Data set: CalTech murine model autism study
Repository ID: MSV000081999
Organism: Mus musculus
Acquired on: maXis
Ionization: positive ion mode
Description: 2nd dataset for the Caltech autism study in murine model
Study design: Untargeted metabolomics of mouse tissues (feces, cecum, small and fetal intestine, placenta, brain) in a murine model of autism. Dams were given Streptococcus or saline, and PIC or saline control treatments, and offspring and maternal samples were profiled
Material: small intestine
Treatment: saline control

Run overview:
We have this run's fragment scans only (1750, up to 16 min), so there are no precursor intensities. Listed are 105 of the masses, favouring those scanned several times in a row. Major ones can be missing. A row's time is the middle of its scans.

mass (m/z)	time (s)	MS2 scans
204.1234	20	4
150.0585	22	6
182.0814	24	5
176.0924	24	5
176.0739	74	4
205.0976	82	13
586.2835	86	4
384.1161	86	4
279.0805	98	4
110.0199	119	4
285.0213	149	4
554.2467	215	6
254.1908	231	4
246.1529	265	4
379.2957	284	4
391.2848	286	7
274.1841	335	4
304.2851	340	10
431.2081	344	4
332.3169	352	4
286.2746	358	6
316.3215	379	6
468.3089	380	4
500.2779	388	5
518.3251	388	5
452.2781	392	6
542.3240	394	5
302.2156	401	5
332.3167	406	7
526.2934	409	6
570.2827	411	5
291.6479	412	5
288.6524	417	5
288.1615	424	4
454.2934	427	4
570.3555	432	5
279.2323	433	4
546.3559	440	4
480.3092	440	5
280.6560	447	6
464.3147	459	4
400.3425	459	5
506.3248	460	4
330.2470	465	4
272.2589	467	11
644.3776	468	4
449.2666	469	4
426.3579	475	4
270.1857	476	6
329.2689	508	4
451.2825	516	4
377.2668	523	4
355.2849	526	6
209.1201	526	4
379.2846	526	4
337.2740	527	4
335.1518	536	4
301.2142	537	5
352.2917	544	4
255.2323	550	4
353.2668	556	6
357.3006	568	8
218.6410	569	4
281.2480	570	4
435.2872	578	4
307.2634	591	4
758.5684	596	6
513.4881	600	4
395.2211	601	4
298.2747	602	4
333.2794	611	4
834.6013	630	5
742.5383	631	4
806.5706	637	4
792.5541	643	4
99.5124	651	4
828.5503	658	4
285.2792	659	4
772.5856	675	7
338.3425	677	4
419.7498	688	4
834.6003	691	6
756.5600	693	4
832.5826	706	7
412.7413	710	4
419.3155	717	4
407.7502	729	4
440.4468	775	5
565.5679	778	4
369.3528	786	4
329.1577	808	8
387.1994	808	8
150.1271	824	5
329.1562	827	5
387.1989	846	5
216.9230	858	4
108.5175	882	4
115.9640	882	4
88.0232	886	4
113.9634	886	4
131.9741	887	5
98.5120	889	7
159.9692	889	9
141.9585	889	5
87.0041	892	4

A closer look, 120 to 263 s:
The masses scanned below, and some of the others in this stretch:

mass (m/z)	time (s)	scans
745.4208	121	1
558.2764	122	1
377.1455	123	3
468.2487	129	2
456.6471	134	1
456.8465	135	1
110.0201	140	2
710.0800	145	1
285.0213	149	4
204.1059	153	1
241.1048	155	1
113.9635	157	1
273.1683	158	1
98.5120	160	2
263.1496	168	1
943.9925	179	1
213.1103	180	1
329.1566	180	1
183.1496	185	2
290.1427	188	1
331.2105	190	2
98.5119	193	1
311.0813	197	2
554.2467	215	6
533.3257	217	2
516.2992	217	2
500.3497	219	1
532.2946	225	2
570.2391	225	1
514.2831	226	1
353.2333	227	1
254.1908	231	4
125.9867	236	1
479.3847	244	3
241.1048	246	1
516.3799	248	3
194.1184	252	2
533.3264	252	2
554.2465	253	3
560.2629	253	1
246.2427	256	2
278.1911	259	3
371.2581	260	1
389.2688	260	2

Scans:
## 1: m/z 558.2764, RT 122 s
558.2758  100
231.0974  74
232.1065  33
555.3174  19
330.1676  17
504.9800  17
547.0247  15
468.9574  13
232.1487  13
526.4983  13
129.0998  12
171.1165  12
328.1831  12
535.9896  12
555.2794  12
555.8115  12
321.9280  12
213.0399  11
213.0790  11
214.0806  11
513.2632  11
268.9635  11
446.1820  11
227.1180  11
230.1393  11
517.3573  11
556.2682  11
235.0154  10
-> Small ions: 171.1165 C13H15+. Candidate ion formulas, none certain: C31H39F3N3OS+, score 0.31.

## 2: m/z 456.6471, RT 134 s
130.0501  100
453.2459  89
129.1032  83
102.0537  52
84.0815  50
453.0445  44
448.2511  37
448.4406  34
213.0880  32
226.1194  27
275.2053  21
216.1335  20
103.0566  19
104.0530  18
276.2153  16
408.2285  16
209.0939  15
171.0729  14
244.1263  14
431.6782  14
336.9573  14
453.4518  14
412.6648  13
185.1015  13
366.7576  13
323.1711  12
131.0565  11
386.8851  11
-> Small ions: 130.0501 C5H8NO3+, 84.0815 C5H10N+. Often a marker: 84.0815 (lysine or pipecolate immonium); isomers are possible.

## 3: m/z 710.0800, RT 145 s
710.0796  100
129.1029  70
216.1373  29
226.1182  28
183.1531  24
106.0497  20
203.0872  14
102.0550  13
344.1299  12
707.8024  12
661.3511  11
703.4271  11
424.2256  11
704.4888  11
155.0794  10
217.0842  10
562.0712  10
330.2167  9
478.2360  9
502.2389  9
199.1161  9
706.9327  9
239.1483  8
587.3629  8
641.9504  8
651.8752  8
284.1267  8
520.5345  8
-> Small ions: 129.1029 C6H13N2O+, 106.0497 C3H8NO3+, 102.0550 C4H8NO2+.

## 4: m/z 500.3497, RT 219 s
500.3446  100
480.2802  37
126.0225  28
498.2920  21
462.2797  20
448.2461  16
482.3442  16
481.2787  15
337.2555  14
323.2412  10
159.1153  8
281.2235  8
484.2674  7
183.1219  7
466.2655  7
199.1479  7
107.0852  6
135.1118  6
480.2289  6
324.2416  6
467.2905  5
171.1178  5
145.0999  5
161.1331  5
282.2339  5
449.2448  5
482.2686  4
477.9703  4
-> Small ions: 161.1331 C12H17+, 107.0852 C8H11+.

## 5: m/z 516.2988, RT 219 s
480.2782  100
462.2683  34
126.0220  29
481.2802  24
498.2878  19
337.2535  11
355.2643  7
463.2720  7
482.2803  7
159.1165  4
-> taurohyocholic acid, C26H45NO7S, [M+H]+, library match (level 2). SMILES CC(CCC(=O)NCCS(=O)(=O)O)C1CCC2C3C(O)C(O)C4CC(O)CCC4(C)C3CCC12C. Belongs to Steroids and steroid derivatives.
Annotated peaks: 126.0220 = C2H8NO3S+; 337.2535 = C24H33O+; 355.2643 = C24H35O2+; 462.2683 = C26H40NO4S+ (loss of 3 H2O); 480.2782 = C26H42NO5S+ (loss of 2 H2O); 498.2878 = C26H44NO6S+ (loss of H2O)

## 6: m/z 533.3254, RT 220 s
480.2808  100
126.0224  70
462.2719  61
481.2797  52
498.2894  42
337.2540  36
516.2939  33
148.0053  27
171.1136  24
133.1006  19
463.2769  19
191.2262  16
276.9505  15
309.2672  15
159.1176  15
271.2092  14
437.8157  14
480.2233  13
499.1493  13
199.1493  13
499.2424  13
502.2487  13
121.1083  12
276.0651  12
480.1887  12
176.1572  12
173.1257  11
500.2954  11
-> Elutes with scan 5, and the two masses fit one molecule, C26H45NO7S, as [M+H]+ there and [M+NH4]+ here. The ion is then C26H49N2O7S+.

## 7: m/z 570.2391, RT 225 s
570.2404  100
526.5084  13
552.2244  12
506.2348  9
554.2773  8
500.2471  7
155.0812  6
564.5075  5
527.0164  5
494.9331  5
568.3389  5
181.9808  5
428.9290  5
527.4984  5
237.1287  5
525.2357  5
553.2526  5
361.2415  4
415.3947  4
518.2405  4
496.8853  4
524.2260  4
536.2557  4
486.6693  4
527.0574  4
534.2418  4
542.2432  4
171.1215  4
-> Precursor loses CO to 542.2432. Small ions: 155.0812 C7H11N2O2+.

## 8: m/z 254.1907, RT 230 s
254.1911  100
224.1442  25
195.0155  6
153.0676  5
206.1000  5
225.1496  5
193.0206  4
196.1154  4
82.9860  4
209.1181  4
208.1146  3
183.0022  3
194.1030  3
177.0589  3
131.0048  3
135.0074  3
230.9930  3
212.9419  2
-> Best ion formula, uncertain: C18H24N+.

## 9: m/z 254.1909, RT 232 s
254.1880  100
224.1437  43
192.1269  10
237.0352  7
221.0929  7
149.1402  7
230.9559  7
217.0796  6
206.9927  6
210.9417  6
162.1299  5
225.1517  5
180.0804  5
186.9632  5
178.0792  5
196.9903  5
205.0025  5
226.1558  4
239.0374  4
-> Candidate ion formulas, none certain: C18H24N+, score 0.11.

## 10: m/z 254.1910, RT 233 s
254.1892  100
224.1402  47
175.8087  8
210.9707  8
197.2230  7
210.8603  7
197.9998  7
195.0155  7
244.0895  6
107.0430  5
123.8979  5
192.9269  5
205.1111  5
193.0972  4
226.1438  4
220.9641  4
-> Best ion formula, uncertain: C18H24N+. A better scan would help confirm this.

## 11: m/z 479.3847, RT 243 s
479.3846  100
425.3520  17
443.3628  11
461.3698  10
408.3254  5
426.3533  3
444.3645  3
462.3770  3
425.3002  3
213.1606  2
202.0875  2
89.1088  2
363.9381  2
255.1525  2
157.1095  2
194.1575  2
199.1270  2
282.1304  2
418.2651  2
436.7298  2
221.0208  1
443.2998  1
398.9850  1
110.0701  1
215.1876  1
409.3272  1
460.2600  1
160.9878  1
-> [M+H]+ of C28H50N2O4; a weak lead is Putrescine-CA, CC(CCC(=O)NCCCCN)C1CCC2C3C(O)CC4CC(O)CCC4(C)C3CC(O)C12C or something close to it. (p = 0.58).
Annotated peaks: 213.1606 = C11H21N2O2+; 408.3254 = C28H42NO+; 425.3520 = C28H45N2O+ (loss of 3 H2O); 443.3628 = C28H47N2O2+ (loss of 2 H2O); 479.3846 = C28H51N2O4+ (precursor)
Possible structures for C28H50N2O4 [M+H]+ (probability): Putrescine-CA, CC(CCC(=O)NCCCCN)C1CCC2C3C(O)CC4CC(O)CCC4(C)C3CC(O)C12C: 14%; CC(CCC(=O)NCCN(C)C)C1CCC2C3C(O)CC4CC(O)CCC4(C)C3CC(O)C12C: 9%; CC(CCC(=O)NCCCCN)C1CCC2C3C(O)C(O)C4CC(O)CCC4(C)C3CCC12C (in silico): 6%; none of these: 71%

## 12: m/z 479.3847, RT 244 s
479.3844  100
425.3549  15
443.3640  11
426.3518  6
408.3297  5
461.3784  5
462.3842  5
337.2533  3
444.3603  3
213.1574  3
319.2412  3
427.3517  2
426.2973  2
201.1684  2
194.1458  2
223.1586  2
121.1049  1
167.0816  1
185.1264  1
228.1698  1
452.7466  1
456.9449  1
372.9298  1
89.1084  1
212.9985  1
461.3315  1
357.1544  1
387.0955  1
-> Ion formula C28H51N2O4+; adduct and structure open. A better scan would help confirm this.

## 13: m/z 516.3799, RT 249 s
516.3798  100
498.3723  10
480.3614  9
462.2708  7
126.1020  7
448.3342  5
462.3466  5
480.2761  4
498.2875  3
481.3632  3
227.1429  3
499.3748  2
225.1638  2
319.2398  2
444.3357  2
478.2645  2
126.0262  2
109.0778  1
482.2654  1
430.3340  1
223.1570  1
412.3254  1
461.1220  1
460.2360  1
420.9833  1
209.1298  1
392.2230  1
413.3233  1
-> Ion formula C30H50N3O4+; adduct and structure open. A better scan would help confirm this.

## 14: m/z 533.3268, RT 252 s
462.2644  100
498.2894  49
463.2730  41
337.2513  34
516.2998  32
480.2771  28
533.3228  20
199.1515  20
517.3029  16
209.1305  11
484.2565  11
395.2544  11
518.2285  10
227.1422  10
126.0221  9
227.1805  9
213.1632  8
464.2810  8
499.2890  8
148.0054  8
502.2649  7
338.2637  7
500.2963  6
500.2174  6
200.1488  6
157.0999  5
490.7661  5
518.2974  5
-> [M+NH4]+ of C26H45NO7S; probably Taurocholic acid, CC(CCC(=O)NCCS(=O)(=O)O)C1CCC2C3C(O)CC4CC(O)CCC4(C)C3CC(O)C12C or a near isomer. (p = 0.81). Likely class: Steroids and steroid derivatives.
Annotated peaks: 126.0221 = C2H8NO3S+; 148.0054 = C4H6NO3S+; 199.1515 = C12H23S+; 213.1632 = C16H21+; 227.1422 = C16H19O+; 395.2544 = C21H35N2O5+; 463.2730 = C23H43O7S+ (loss of C3H6N2); 480.2771 = C26H42NO5S+ (loss of 2 H2O + NH3); 498.2894 = C26H44NO6S+ (loss of H2O + NH3); 516.2998 = C26H46NO7S+ (loss of NH3); 533.3228 = C26H49N2O7S+ (precursor)
Possible structures for C26H45NO7S [M+NH4]+ (probability): Taurocholic acid, CC(CCC(=O)NCCS(=O)(=O)O)C1CCC2C3C(O)CC4CC(O)CCC4(C)C3CC(O)C12C: 21%; CC(CCC(=O)NCCS(=O)(=O)O)C1CCC2C3(O)CCC4CC(O)CCC4(C)C3CC(O)C12C: 9%; CC(CCC(=O)NCCS(=O)(=O)O)C1CCC2C3C(O)CC4CC(O)CCC4(C)C3(O)CCC12C: 5%; CC1CC(O)CC2CC(O)C3C(CC(O)C4(C)C(C(C)CCC(=O)NCCS(=O)(=O)O)CCC34)C12: 5%; CC(CCC(=O)NCCS(=O)(=O)O)C1C(O)CC2C3C(O)CC4CC(O)CCC4(C)C3CCC21C: 4%; none of these: 56%

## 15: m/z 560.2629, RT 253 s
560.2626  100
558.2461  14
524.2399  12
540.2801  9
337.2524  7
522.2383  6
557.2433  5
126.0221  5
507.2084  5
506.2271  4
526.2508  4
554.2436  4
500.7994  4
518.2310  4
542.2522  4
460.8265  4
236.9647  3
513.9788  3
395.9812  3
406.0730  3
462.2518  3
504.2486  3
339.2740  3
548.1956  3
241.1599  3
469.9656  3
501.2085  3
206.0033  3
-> Appears at about the same time as scan 14, and the two masses fit one molecule, C26H45NO7S, as [M+NH4]+ there and [M+2Na-H]+ here. Without that clue: Precursor loses H2O to 542.2522, 2 H2O to 524.2399.

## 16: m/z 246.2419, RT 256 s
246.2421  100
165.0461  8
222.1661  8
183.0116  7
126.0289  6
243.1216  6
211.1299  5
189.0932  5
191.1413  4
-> Best ion formula, uncertain: C14H32NO2+. A better scan would help confirm this.

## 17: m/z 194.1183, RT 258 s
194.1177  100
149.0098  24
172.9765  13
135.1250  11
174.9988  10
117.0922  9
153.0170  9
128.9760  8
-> Best ion formula, uncertain: C11H16NO2+. A better scan would help confirm this.

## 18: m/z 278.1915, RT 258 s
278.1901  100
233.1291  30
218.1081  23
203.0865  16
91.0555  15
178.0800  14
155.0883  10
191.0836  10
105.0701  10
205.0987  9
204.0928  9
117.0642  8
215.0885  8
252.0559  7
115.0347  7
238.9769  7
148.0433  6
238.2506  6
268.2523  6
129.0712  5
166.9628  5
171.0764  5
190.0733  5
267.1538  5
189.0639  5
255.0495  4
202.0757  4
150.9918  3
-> Best ion formula, uncertain: C20H24N+.

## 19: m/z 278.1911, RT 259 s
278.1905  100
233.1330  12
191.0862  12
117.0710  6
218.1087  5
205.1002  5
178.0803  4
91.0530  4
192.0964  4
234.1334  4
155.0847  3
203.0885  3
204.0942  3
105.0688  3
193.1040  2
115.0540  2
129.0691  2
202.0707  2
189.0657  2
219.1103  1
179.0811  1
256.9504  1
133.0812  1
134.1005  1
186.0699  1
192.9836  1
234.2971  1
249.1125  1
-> Ion formula C20H24N+; adduct and structure open. A better scan would help confirm this. (p = 0.98).
Annotated peaks: 115.0540 = C9H7+; 129.0691 = C10H9+; 155.0847 = C12H11+; 191.0862 = C15H11+ (loss of C5H13N); 204.0942 = C16H12+•; 205.1002 = C16H13+ (loss of C4H11N); 218.1087 = C17H14+•; 233.1330 = C18H17+ (loss of C2H7N); 278.1905 = C20H24N+ (precursor)

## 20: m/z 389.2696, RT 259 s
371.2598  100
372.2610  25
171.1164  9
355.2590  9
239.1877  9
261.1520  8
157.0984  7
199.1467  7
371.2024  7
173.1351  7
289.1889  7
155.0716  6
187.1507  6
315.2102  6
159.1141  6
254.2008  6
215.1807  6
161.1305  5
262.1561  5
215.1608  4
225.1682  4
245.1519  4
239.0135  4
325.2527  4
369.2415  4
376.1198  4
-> Ion formula C24H37O4+; adduct and structure open.

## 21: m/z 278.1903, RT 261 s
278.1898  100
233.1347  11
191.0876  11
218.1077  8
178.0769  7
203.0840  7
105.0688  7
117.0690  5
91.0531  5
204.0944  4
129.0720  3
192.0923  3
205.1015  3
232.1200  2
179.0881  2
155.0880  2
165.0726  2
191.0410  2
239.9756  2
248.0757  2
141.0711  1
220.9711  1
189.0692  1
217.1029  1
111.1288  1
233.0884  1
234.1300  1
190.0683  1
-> Ion formula C20H24N+; adduct and structure open. A better scan would help confirm this.

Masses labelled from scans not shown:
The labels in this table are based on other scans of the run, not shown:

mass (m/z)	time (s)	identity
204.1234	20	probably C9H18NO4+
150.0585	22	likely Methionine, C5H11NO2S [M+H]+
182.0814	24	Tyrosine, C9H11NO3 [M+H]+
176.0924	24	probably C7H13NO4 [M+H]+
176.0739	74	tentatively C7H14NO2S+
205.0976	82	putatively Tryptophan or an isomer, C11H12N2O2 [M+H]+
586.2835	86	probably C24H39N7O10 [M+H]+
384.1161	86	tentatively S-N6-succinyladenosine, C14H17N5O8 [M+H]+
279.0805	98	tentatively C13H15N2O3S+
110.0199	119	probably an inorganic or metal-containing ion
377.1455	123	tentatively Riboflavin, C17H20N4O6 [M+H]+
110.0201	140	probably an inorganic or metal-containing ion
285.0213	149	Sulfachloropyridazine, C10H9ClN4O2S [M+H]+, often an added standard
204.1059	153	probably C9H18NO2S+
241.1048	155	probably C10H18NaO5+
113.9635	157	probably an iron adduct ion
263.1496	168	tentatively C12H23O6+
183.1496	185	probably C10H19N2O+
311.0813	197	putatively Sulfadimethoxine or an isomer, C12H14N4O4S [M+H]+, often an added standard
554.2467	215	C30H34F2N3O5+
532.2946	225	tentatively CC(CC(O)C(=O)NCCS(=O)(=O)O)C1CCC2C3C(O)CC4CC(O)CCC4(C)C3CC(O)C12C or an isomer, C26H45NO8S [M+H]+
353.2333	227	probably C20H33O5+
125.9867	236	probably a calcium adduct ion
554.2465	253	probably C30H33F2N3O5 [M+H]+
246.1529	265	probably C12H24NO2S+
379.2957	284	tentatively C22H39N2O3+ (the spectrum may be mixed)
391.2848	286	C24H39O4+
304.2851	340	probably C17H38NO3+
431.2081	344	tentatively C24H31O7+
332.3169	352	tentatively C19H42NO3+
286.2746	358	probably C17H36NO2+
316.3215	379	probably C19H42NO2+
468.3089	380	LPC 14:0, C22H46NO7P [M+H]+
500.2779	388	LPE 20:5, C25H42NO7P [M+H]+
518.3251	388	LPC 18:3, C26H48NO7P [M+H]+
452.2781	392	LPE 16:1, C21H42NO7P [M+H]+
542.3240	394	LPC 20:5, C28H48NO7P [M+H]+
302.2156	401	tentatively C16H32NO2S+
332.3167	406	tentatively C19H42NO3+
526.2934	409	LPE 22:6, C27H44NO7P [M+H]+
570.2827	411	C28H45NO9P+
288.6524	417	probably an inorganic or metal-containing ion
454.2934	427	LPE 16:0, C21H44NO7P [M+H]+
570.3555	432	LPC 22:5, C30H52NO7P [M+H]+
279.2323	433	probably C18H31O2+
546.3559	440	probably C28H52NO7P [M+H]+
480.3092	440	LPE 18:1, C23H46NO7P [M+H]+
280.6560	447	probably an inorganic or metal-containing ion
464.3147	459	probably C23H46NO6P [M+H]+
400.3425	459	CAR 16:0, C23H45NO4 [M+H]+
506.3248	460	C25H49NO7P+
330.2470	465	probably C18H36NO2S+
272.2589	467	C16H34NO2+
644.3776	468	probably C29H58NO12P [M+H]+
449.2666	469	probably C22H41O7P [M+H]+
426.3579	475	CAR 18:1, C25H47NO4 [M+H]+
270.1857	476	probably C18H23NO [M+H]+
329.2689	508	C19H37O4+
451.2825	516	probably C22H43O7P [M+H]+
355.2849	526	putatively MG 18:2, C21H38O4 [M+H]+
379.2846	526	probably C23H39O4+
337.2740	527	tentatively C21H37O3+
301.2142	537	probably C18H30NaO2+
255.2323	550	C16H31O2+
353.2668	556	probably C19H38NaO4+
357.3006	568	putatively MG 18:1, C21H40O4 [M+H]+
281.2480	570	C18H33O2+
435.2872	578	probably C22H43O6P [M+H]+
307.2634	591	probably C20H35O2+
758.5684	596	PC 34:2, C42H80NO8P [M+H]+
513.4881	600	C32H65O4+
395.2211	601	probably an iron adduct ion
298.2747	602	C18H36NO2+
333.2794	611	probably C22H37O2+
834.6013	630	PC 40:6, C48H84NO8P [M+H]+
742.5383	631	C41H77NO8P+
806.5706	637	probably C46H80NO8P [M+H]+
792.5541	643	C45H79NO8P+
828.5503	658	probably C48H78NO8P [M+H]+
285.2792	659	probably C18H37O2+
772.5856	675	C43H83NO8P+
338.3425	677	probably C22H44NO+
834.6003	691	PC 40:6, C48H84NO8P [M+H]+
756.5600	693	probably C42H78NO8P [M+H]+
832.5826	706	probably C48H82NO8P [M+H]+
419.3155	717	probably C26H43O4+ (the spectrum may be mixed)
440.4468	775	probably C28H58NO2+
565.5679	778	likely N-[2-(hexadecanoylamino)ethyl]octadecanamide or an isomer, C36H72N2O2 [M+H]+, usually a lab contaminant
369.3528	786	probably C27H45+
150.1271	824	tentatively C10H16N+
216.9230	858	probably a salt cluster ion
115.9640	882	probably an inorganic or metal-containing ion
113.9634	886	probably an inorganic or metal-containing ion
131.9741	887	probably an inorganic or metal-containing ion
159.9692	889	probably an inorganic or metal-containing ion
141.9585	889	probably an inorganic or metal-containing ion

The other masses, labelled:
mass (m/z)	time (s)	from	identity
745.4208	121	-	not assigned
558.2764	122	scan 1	not assigned
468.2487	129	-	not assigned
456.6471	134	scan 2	not assigned
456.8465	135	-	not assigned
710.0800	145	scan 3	not assigned
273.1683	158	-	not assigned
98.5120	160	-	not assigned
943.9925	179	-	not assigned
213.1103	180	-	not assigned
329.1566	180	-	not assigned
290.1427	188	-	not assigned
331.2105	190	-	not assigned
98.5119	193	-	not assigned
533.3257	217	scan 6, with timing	probably [M+NH4]+ of the molecule that gives 516.2992 (putatively taurohyocholic acid)
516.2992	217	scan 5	putatively taurohyocholic acid, C26H45NO7S [M+H]+
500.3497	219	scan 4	not assigned
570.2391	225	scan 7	not assigned
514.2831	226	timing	probably [M+H-H2O]+ of the molecule that gives 532.2946 (C26H45NO8S)
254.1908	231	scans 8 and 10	tentatively C18H24N+
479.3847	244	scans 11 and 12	tentatively Putrescine-CA or an isomer, C28H50N2O4 [M+H]+
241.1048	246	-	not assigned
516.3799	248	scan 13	probably C30H50N3O4+
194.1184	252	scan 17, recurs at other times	tentatively C11H16NO2+ (perhaps background, or a peak's tail)
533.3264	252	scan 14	likely Taurocholic acid or an isomer, C26H45NO7S [M+NH4]+
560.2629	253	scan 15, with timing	probably [M+2Na-H]+ of the molecule that gives 533.3264 (likely Taurocholic acid or an isomer)
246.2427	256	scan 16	tentatively C14H32NO2+
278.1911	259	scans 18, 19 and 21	tentatively C20H24N+
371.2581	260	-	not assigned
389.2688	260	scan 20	probably C24H37O4+
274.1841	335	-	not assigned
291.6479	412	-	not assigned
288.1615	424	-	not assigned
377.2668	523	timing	probably [M+Na]+ of the molecule that gives 355.2849 (putatively MG 18:2)
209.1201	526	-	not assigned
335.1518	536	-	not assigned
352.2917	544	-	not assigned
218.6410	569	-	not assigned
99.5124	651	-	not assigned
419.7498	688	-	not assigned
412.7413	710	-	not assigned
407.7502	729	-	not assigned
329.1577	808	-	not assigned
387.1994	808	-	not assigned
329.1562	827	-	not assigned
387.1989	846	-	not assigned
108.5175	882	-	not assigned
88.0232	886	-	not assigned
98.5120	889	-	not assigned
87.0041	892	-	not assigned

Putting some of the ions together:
- At 217 s, 2 masses probably come from one molecule, putatively taurohyocholic acid (C26H45NO7S): 516.2992 [M+H]+ and 533.3257 [M+NH4]+.
- At 225 s, 2 masses probably come from one molecule, tentatively CC(CC(O)C(=O)NCCS(=O)(=O)O)C1CCC2C3C(O)CC4CC(O)CCC4(C)C3CC(O)C12C or an isomer (C26H45NO8S): 532.2946 [M+H]+ and 514.2831 [M+H-H2O]+.
- At 252 s, 2 masses probably come from one molecule, likely Taurocholic acid or an isomer (C26H45NO7S): 533.3264 [M+NH4]+ and 560.2629 [M+2Na-H]+.
- At 526 s, 2 masses probably come from one molecule, putatively MG 18:2 (C21H38O4): 355.2849 [M+H]+ and 377.2668 [M+Na]+.